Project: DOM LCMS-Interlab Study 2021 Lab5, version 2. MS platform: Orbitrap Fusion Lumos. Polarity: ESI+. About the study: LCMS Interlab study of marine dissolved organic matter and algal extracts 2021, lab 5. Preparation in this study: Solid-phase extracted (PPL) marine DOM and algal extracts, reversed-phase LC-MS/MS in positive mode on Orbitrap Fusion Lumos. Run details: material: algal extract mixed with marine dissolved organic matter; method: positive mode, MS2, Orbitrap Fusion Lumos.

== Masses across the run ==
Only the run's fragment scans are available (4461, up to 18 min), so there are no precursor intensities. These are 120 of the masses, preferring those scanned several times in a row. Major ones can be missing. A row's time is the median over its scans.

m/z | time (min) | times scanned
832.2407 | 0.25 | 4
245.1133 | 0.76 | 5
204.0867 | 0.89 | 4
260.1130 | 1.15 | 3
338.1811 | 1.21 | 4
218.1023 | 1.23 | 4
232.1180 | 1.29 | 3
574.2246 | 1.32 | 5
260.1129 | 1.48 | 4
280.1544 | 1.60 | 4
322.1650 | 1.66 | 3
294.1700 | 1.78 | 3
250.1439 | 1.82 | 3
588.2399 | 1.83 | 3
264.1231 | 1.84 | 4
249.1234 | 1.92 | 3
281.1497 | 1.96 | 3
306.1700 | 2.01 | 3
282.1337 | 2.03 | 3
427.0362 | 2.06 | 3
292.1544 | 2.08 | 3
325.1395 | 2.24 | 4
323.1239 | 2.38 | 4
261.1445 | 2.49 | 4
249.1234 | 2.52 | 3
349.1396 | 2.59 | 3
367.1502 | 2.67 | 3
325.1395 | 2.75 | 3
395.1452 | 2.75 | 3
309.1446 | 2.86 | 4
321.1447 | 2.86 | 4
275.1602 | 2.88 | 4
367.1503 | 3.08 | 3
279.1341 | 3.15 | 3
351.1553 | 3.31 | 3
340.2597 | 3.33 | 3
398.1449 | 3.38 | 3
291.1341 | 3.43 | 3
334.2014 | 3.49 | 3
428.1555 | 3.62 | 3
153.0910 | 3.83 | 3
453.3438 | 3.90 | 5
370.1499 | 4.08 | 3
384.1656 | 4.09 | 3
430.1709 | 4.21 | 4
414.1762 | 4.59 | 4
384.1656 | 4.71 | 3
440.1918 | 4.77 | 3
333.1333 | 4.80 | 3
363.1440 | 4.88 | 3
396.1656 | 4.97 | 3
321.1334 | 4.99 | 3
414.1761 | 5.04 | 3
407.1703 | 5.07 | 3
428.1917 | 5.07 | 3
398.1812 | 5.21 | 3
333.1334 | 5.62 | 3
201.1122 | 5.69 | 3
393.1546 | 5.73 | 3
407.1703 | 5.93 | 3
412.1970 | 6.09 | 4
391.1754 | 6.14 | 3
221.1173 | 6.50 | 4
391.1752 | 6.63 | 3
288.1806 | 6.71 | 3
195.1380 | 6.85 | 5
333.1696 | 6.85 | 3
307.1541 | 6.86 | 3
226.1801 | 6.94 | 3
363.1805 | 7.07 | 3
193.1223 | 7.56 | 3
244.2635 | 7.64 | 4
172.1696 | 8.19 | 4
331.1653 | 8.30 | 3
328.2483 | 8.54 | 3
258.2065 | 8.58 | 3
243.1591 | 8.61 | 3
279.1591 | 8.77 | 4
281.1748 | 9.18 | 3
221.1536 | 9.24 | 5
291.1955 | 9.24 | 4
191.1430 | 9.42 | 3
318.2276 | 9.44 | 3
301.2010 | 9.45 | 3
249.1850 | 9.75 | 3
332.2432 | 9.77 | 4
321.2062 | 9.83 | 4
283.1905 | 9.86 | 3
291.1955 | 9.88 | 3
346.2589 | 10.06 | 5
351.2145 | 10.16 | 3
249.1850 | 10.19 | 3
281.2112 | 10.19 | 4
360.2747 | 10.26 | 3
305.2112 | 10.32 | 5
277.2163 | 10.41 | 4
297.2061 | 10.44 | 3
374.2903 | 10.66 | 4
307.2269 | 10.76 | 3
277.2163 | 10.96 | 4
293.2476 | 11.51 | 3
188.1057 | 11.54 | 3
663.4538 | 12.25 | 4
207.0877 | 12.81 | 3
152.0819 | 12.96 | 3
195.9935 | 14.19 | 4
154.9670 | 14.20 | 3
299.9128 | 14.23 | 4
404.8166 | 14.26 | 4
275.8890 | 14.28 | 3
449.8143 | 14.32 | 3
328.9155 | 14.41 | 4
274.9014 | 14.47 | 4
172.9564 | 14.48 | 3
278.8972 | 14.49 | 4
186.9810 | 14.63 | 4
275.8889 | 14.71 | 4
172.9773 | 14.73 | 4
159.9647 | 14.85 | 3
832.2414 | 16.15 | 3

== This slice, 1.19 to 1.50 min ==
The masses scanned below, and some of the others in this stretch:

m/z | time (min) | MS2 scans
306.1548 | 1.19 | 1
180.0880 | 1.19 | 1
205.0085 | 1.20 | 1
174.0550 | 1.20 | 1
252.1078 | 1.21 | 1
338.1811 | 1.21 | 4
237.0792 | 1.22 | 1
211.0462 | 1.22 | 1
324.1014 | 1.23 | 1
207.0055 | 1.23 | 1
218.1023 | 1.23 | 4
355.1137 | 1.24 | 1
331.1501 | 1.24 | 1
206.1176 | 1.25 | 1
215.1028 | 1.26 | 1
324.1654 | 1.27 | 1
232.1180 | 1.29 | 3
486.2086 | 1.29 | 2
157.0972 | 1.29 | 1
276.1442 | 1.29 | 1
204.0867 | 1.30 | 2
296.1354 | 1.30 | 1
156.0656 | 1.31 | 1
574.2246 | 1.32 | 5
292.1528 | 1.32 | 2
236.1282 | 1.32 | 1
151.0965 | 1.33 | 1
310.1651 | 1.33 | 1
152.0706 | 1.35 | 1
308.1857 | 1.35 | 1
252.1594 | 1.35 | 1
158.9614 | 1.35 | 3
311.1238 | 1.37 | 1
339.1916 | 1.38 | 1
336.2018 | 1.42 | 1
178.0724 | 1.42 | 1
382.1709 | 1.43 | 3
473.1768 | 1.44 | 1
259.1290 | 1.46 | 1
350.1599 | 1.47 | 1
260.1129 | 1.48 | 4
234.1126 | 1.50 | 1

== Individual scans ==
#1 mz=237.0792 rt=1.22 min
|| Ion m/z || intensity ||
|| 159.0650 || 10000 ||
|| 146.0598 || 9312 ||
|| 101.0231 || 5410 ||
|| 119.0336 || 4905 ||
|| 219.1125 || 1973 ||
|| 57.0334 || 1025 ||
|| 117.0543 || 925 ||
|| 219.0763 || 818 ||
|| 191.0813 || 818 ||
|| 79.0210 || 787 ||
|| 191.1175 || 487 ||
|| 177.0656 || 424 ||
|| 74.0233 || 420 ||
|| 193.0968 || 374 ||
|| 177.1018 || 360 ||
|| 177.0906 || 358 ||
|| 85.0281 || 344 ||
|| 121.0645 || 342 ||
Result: Low-mass fragments fit 159.0650 C7H11O4+, 119.0336 C4H7O4+, 117.0543 C5H9O3+, 101.0231 C4H5O3+, 57.0334 C3H5O+.

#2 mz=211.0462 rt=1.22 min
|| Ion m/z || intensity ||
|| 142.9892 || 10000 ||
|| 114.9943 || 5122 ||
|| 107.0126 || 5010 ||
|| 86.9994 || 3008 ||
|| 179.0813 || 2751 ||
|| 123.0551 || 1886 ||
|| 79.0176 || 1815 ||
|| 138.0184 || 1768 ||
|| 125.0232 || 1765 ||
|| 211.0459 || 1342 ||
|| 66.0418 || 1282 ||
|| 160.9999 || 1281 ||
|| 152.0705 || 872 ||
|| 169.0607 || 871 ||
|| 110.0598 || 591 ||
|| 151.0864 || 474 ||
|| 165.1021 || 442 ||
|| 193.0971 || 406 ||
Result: Low-mass fragments fit 123.0551 C6H7N2O+, 79.0176 C5H3O+.

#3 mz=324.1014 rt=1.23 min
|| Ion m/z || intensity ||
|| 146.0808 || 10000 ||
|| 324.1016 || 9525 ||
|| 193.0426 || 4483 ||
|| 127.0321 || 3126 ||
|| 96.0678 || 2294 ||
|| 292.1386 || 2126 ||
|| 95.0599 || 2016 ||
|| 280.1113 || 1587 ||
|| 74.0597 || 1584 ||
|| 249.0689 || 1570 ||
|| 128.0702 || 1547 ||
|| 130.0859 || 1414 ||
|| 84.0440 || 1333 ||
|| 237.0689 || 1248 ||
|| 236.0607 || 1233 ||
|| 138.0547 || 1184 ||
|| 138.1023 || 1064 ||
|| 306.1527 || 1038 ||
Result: Tentative composition C14H18N3O4S+. Estimated probability 0.77.
Fragment ions: 74.0597 C3H8NO+; 84.0440 C4H6NO+; 95.0599 C5H7N2+; 127.0321 C5H7N2S+; 128.0702 C6H10NO2+; 130.0859 C6H12NO2+; 138.0547 C7H8NO2+; 138.1023 C7H12N3+; 146.0808 C6H12NO3+; 193.0426 C9H9N2OS+; 236.0607 C11H12N2O2S+•; 237.0689 C11H13N2O2S+; 249.0689 C12H13N2O2S+; 280.1113 C13H18N3O2S+; 324.1016 C14H18N3O4S+ precursor

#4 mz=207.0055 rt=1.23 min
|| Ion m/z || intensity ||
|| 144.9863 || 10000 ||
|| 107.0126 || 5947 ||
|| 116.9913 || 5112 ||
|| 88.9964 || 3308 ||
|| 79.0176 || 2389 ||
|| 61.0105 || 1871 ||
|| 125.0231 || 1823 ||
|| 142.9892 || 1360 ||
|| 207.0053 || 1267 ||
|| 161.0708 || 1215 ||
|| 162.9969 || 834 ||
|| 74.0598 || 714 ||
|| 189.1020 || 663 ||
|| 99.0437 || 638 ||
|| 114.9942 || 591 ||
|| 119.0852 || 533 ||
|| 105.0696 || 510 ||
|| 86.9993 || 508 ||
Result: Tentative composition C8H8KO4+. This ion alone may not settle the call. Some main peaks are unassigned, so the spectrum may be mixed.

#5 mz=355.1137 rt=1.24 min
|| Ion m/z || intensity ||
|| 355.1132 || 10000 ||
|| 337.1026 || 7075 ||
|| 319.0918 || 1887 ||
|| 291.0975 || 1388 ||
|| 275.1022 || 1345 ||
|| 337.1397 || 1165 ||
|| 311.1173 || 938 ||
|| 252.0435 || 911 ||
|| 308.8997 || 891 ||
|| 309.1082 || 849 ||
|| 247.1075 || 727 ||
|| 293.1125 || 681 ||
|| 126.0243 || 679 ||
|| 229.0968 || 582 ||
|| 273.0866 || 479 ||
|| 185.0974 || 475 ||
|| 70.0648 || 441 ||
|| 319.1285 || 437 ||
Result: C15H19N2O8+; most likely C15H18N2O8 as [M+H]+. No structure assigned. Estimated probability 0.85.
Ranked candidates for C15H18N2O8 [M+H]+: O=C(O)CCCC(NC=CC1=CC(C(=O)O)=NC(C(=O)O)C1)C(=O)O (in silico), p=0.08; Nc1c(CC(=O)O)c(N)c(CC(=O)O)c(CC(=O)O)c1CCC(=O)O, p=0.04; Nc1c(CCC(=O)O)c(CC(=O)O)c(N)c(CC(=O)O)c1CC(=O)O, p=0.03; other, p=0.85
Fragment ions: 70.0648 C4H8N+; 229.0968 C13H13N2O2+; 247.1075 C13H15N2O3+; 273.0866 C14H13N2O4+; 275.1022 C14H15N2O4+; 291.0975 C14H15N2O5+; 293.1125 C14H17N2O5+; 309.1082 C14H17N2O6+; 319.0918 C15H15N2O6+; 337.1026 C15H17N2O7+; 355.1132 C15H19N2O8+ precursor

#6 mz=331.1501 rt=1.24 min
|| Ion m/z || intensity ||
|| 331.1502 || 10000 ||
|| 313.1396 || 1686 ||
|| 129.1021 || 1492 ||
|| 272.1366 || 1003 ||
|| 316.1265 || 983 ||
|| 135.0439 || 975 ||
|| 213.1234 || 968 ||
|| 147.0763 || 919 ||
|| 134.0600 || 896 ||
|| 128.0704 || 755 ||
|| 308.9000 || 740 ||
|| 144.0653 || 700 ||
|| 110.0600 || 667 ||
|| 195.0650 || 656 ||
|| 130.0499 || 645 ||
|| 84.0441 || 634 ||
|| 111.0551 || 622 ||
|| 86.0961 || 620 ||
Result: The ion is C14H23N2O7+. Estimated probability 0.96.
Fragment ions: 84.0441 C4H6NO+; 86.0961 C5H12N+; 110.0600 C6H8NO+; 111.0551 C5H7N2O+; 128.0704 C6H10NO2+; 129.1021 C6H13N2O+; 130.0499 C5H8NO3+; 134.0600 C8H8NO+; 135.0439 C8H7O2+; 144.0653 C6H10NO3+; 147.0763 C5H11N2O3+; 195.0650 C10H11O4+; 213.1234 C10H17N2O3+; 272.1366 C12H20N2O5+•; 313.1396 C14H21N2O6+; 316.1265 C13H20N2O7+•; 331.1502 C14H23N2O7+ precursor

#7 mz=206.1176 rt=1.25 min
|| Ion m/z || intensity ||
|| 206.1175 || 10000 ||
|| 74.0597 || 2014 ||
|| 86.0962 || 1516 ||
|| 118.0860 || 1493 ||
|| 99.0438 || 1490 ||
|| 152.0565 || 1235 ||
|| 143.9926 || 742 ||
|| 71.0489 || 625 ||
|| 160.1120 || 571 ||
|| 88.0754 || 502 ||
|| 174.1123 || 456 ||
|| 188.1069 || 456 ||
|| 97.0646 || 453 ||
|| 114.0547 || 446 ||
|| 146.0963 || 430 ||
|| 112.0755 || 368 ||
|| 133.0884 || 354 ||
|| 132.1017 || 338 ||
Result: The ion is C12H16NO2+. Estimated probability 0.99.
Fragment ions: 71.0489 C4H7O+; 74.0597 C3H8NO+; 86.0962 C5H12N+; 88.0754 C4H10NO+; 97.0646 C6H9O+; 99.0438 C5H7O2+; 112.0755 C6H10NO+; 114.0547 C5H8NO2+; 118.0860 C5H12NO2+; 146.0963 C10H12N+; 160.1120 C11H14N+; 188.1069 C12H14NO+; 206.1175 C12H16NO2+ precursor

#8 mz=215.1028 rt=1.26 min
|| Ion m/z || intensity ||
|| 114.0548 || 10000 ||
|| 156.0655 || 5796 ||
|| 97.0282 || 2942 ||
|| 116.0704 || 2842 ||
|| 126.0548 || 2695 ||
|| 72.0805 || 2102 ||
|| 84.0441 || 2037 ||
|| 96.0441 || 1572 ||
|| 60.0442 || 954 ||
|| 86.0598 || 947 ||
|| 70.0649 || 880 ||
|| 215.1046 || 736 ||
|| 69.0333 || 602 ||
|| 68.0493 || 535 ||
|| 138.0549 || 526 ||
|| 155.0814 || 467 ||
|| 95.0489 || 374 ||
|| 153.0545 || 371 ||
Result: The ion is C9H15N2O4+. Estimated probability 0.99.
Fragment ions: 60.0442 C2H6NO+; 68.0493 C4H6N+; 69.0333 C4H5O+; 70.0649 C4H8N+; 72.0805 C4H10N+; 84.0441 C4H6NO+; 86.0598 C4H8NO+; 96.0441 C5H6NO+; 97.0282 C5H5O2+; 114.0548 C5H8NO2+; 116.0704 C5H10NO2+; 126.0548 C6H8NO2+; 138.0549 C7H8NO2+; 155.0814 C7H11N2O2+; 156.0655 C7H10NO3+; 215.1046 C9H15N2O4+ precursor

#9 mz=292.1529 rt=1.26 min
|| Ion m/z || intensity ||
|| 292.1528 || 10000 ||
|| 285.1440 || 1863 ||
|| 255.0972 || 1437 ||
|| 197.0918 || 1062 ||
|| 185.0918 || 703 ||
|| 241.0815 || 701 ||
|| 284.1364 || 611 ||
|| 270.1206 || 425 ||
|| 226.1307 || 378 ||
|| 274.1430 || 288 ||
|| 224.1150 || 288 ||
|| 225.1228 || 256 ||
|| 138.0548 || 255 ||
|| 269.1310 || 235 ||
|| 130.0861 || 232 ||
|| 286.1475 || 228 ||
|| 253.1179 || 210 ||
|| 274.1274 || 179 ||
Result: Precursor loses H2O to 274.1430. Low-mass fragments fit 138.0548 C7H8NO2+, 130.0861 C6H12NO2+.

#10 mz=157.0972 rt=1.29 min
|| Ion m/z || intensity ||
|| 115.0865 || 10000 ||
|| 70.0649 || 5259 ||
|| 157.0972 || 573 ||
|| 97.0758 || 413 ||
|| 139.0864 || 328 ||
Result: C7H13N2O2+; most likely C7H12N2O2 as [M+H]+. No structure assigned. Estimated probability 0.83.
Ranked candidates for C7H12N2O2 [M+H]+: CC(=O)NC1CCCNC1=O, p=0.33; other, p=0.67
Fragment ions: 70.0649 C4H8N+; 97.0758 C5H9N2+; 115.0865 C5H11N2O+; 157.0972 C7H13N2O2+ precursor

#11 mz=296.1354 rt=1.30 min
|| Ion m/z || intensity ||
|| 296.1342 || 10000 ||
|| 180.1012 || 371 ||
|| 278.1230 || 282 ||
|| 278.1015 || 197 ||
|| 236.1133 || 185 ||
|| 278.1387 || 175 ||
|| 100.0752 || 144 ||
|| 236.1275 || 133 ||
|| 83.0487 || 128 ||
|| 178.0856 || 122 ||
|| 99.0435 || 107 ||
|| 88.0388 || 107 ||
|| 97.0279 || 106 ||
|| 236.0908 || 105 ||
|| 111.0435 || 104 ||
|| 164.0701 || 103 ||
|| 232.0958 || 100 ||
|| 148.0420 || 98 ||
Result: Tentative composition C12H18N5O4+. The call may need more than this one scan. Estimated probability 0.76.
Fragment ions: 83.0487 C5H7O+; 88.0388 C3H6NO2+; 97.0279 C5H5O2+; 99.0435 C5H7O2+; 100.0752 C5H10NO+; 111.0435 C6H7O2+; 164.0701 C9H10NO2+; 178.0856 C10H12NO2+; 180.1012 C10H14NO2+; 232.0958 C11H12N4O2+•; 236.1133 C10H14N5O2+; 278.1015 C12H14N4O4+•; 296.1342 C12H18N5O4+ precursor

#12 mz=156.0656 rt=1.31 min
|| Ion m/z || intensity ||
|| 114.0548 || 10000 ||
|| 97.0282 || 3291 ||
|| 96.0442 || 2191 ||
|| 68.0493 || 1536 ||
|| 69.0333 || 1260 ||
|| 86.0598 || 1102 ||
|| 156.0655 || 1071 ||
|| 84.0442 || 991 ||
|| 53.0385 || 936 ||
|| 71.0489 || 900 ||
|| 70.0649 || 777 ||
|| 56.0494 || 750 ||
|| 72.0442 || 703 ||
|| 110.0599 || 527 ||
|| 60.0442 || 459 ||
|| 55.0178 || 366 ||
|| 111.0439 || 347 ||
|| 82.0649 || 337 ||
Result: The ion is C7H10NO3+. Estimated probability 0.99.
Fragment ions: 53.0385 C4H5+; 56.0494 C3H6N+; 60.0442 C2H6NO+; 68.0493 C4H6N+; 69.0333 C4H5O+; 70.0649 C4H8N+; 71.0489 C4H7O+; 72.0442 C3H6NO+; 84.0442 C4H6NO+; 86.0598 C4H8NO+; 96.0442 C5H6NO+; 97.0282 C5H5O2+; 110.0599 C6H8NO+; 114.0548 C5H8NO2+; 156.0655 C7H10NO3+ precursor

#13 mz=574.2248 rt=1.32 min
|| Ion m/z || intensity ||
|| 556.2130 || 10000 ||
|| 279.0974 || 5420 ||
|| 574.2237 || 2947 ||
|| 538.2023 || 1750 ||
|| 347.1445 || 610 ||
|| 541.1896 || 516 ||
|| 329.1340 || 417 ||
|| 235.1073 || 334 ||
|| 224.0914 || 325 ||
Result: Tentative formulas, best first: C24H36N3O13+ 0.33. Precursor loses H2O to 556.2130, 2 H2O to 538.2023.

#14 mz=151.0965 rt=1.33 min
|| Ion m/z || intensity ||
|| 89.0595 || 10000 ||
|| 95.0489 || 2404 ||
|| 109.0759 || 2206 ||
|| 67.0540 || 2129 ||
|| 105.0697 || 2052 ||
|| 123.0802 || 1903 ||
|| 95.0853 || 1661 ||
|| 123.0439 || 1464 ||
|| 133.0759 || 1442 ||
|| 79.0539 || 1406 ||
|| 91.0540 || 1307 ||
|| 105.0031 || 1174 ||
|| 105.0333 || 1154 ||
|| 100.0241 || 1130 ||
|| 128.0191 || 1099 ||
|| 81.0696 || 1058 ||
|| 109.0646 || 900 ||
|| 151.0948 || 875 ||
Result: C6H15O4+; most likely C6H14O4 as [M+H]+. No structure assigned.

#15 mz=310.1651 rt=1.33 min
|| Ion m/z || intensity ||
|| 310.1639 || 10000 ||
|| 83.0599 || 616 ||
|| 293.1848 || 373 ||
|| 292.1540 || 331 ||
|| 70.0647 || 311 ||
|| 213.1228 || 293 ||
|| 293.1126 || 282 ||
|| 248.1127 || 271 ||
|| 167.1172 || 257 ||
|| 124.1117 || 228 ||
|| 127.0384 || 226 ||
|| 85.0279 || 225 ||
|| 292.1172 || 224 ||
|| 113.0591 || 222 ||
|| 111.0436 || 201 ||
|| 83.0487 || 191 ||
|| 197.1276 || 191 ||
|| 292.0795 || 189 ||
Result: Tentative composition C16H24NO5+. This scan alone may not settle the call. Estimated probability 0.82.
Fragment ions: 70.0647 C4H8N+; 83.0487 C5H7O+; 85.0279 C4H5O2+; 111.0436 C6H7O2+; 113.0591 C6H9O2+; 124.1117 C8H14N+; 127.0384 C6H7O3+; 292.1540 C16H22NO4+; 310.1639 C16H24NO5+ precursor

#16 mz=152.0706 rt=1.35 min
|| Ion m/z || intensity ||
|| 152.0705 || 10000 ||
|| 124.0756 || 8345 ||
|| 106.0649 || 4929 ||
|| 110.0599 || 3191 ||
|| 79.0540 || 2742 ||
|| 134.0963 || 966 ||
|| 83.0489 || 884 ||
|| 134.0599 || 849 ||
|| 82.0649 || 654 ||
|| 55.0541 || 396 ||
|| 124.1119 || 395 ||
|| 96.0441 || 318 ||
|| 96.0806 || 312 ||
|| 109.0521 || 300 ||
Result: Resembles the [M+H]+ spectrum of 4-hydroxyphenylacetic acid (O=C(O)Cc1ccc(O)cc1, m/z 153.0546); the precursor differs by +HN -O. Ion C8H10NO2+, neutral C8H9NO2. The scaffold is a hypothesis.
Fragment ions: 55.0541 C4H7+; 79.0540 C6H7+; 82.0649 C5H8N+; 83.0489 C5H7O+; 96.0806 C6H10N+; 106.0649 C7H8N+; 110.0599 C6H8NO+; 124.0756 C7H10NO+; 152.0705 C8H10NO2+ precursor

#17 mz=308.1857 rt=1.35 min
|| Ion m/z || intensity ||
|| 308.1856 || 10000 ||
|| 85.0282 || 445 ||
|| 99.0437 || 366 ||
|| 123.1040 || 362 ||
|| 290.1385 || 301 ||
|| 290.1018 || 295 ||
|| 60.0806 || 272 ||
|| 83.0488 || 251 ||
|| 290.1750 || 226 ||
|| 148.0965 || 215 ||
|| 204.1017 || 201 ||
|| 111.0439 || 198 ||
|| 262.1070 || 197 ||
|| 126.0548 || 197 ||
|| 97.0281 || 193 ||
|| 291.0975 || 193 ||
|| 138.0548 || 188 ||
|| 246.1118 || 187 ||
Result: The ion is C17H26NO4+. Estimated probability 0.99.
Fragment ions: 60.0806 C3H10N+; 83.0488 C5H7O+; 85.0282 C4H5O2+; 97.0281 C5H5O2+; 99.0437 C5H7O2+; 111.0439 C6H7O2+; 126.0548 C6H8NO2+; 138.0548 C7H8NO2+; 148.0965 C6H14NO3+; 204.1017 C12H14NO2+; 246.1118 C14H16NO3+; 290.1750 C17H24NO3+; 308.1856 C17H26NO4+ precursor

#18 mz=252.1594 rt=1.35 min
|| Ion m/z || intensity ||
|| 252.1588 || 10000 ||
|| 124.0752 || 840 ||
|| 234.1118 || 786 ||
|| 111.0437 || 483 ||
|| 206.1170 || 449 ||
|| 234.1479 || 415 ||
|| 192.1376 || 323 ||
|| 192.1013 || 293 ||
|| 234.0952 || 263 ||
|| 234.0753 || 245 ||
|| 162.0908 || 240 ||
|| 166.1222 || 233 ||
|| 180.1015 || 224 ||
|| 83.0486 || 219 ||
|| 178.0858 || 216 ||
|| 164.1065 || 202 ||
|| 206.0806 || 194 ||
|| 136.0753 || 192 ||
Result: Tentative composition C14H22NO3+. This scan alone may not settle the call. Estimated probability 0.87.
Fragment ions: 83.0486 C5H7O+; 111.0437 C6H7O2+; 124.0752 C7H10NO+; 136.0753 C8H10NO+; 162.0908 C10H12NO+; 164.1065 C10H14NO+; 166.1222 C10H16NO+; 178.0858 C10H12NO2+; 180.1015 C10H14NO2+; 192.1013 C11H14NO2+; 192.1376 C12H18NO+; 206.1170 C12H16NO2+; 234.1479 C14H20NO2+; 252.1588 C14H22NO3+ precursor

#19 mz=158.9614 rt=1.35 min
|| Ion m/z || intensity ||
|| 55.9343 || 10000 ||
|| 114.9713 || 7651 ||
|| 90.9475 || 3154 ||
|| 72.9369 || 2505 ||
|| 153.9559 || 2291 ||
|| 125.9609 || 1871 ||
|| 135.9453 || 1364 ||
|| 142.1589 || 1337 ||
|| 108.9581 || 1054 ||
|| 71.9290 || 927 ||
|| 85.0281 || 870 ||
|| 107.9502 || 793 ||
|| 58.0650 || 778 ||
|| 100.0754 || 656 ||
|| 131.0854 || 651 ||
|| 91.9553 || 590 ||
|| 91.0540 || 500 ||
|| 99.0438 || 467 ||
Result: Reads as salt cluster ion. Estimated probability 0.80.

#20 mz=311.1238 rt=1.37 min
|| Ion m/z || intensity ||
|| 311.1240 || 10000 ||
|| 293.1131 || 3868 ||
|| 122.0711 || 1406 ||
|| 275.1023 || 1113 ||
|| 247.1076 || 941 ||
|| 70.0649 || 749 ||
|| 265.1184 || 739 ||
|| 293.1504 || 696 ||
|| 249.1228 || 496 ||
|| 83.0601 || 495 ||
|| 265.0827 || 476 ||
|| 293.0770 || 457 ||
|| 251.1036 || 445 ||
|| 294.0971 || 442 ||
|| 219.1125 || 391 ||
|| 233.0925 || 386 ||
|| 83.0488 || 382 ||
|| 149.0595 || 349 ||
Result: Tentatively O=C(O)CCCCN=CC=C1C=C(C(=O)O)NC(C(=O)O)C1 (C14H18N2O6, [M+H]+). Estimated probability 0.61.
Ranked candidates for C14H18N2O6 [M+H]+: O=C(O)CCCCN=CC=C1C=C(C(=O)O)NC(C(=O)O)C1, p=0.61; O=C(O)CCCNC1=CC(=O)C(NCCCC(=O)O)=CC1=O, p=0.04; Valine-betaxanthin, CC(C)C(N=CC=C1C=C(C(=O)O)NC(C(=O)O)C1)C(=O)O, p=0.04; other, p=0.31
Fragment ions: 70.0649 C4H8N+; 83.0488 C5H7O+; 83.0601 C4H7N2+; 149.0595 C9H9O2+; 219.1125 C12H15N2O2+; 233.0925 C12H13N2O3+; 247.1076 C13H15N2O3+; 249.1228 C13H17N2O3+; 265.1184 C13H17N2O4+; 275.1023 C14H15N2O4+; 293.1131 C14H17N2O5+; 294.0971 C14H16NO6+; 311.1240 C14H19N2O6+ precursor

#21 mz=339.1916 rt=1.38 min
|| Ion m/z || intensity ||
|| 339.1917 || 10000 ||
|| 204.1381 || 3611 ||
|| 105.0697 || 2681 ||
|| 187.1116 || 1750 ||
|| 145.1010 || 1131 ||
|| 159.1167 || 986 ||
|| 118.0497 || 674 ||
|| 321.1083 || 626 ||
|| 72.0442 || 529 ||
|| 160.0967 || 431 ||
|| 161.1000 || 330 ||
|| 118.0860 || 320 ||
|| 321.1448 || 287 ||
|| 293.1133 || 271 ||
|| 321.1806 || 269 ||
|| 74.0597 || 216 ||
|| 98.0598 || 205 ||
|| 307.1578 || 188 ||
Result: C17H27N2O5+ fits the precursor's mass; [M+H]+ of C17H26N2O5. Structure not assigned.
Fragment ions: 72.0442 C3H6NO+; 74.0597 C3H8NO+; 98.0598 C5H8NO+; 105.0697 C8H9+; 118.0497 C4H8NO3+; 118.0860 C5H12NO2+; 145.1010 C11H13+; 159.1167 C12H15+; 160.0967 C7H14NO3+; 187.1116 C13H15O+; 204.1381 C13H18NO+; 321.1806 C17H25N2O4+; 339.1917 C17H27N2O5+ precursor

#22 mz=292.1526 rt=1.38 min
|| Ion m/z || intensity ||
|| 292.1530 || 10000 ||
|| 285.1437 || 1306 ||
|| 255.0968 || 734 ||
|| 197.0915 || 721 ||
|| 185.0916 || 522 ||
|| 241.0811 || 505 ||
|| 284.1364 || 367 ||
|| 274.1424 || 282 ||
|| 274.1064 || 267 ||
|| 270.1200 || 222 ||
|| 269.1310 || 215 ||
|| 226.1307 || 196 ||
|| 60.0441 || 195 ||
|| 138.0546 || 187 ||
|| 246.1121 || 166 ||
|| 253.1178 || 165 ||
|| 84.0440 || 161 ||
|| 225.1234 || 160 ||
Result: Precursor loses H2O to 274.1424. Low-mass fragments fit 138.0546 C7H8NO2+, 84.0440 C4H6NO+, 60.0441 C2H6NO+.

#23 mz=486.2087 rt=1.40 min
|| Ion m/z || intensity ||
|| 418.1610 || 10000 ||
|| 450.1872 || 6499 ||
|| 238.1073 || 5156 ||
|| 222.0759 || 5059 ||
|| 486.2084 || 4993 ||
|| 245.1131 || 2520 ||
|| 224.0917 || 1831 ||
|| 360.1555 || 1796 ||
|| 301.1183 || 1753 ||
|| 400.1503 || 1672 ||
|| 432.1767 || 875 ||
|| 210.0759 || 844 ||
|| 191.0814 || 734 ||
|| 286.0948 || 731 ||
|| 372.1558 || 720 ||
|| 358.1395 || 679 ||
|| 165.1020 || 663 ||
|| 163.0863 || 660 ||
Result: Precursor loses 2 H2O to 450.1872. Low-mass fragments fit 165.1020 C9H13N2O+.

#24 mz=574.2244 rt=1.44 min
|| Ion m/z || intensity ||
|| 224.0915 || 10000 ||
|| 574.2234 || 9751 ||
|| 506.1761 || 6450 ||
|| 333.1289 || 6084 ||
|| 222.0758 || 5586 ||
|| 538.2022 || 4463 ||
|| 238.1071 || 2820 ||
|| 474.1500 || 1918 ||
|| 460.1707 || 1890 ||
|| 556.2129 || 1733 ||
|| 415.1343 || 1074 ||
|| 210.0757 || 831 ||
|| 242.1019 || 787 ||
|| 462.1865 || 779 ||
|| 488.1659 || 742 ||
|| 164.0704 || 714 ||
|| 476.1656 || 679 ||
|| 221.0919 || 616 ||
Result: Tentative formulas, best first: C24H36N3O13+ 0.47. Precursor loses H2O to 556.2129, 2 H2O to 538.2022.

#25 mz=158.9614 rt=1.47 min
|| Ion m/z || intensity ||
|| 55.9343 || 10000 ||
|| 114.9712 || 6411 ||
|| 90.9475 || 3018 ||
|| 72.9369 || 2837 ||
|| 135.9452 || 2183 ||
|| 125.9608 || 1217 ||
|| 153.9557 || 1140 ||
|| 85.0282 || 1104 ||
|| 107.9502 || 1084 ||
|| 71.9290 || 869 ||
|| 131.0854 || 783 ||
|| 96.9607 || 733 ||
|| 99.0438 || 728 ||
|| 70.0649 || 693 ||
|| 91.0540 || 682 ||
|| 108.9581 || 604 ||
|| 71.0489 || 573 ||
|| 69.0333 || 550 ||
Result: Reads as salt cluster ion. Estimated probability 0.80.

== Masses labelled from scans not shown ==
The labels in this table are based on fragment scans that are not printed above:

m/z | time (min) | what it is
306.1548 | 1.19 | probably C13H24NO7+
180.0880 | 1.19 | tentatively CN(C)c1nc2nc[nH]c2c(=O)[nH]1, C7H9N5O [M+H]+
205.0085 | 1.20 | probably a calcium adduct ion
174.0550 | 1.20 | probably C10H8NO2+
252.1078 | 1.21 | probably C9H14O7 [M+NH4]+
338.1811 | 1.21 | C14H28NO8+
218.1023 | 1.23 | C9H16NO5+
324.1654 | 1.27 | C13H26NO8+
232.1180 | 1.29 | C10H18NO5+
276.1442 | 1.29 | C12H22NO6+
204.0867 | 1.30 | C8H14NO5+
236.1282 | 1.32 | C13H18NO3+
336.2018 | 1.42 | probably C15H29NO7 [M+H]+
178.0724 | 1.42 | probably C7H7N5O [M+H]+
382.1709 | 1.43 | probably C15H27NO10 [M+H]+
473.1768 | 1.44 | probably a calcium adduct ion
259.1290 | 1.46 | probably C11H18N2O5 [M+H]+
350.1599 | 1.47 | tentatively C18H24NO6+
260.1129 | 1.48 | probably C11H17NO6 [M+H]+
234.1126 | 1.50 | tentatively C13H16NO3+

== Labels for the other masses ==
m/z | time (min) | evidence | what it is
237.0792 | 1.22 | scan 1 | unassigned
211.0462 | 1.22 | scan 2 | unassigned
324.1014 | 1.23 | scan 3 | tentatively C14H18N3O4S+
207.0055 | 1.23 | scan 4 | tentatively C8H8KO4+ (the spectrum may be mixed)
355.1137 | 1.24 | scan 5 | probably C15H18N2O8 [M+H]+
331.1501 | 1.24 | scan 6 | C14H23N2O7+
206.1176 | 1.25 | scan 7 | C12H16NO2+
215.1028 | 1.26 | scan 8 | C9H15N2O4+
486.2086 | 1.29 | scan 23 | unassigned
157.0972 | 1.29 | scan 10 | probably C7H12N2O2 [M+H]+
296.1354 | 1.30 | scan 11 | tentatively C12H18N5O4+
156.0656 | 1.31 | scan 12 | C7H10NO3+
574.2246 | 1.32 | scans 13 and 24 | unassigned
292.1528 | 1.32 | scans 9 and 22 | unassigned
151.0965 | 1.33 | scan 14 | probably C6H14O4 [M+H]+
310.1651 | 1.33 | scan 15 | tentatively C16H24NO5+
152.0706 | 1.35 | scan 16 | probably C8H9NO2 [M+H]+
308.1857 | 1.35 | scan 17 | C17H26NO4+
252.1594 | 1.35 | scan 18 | tentatively C14H22NO3+
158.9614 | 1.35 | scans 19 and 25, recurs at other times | probably a salt cluster ion (perhaps background, or a peak's tail)
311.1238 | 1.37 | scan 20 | tentatively O=C(O)CCCCN=CC=C1C=C(C(=O)O)NC(C(=O)O)C1, C14H18N2O6 [M+H]+
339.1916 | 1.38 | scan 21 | probably C17H26N2O5 [M+H]+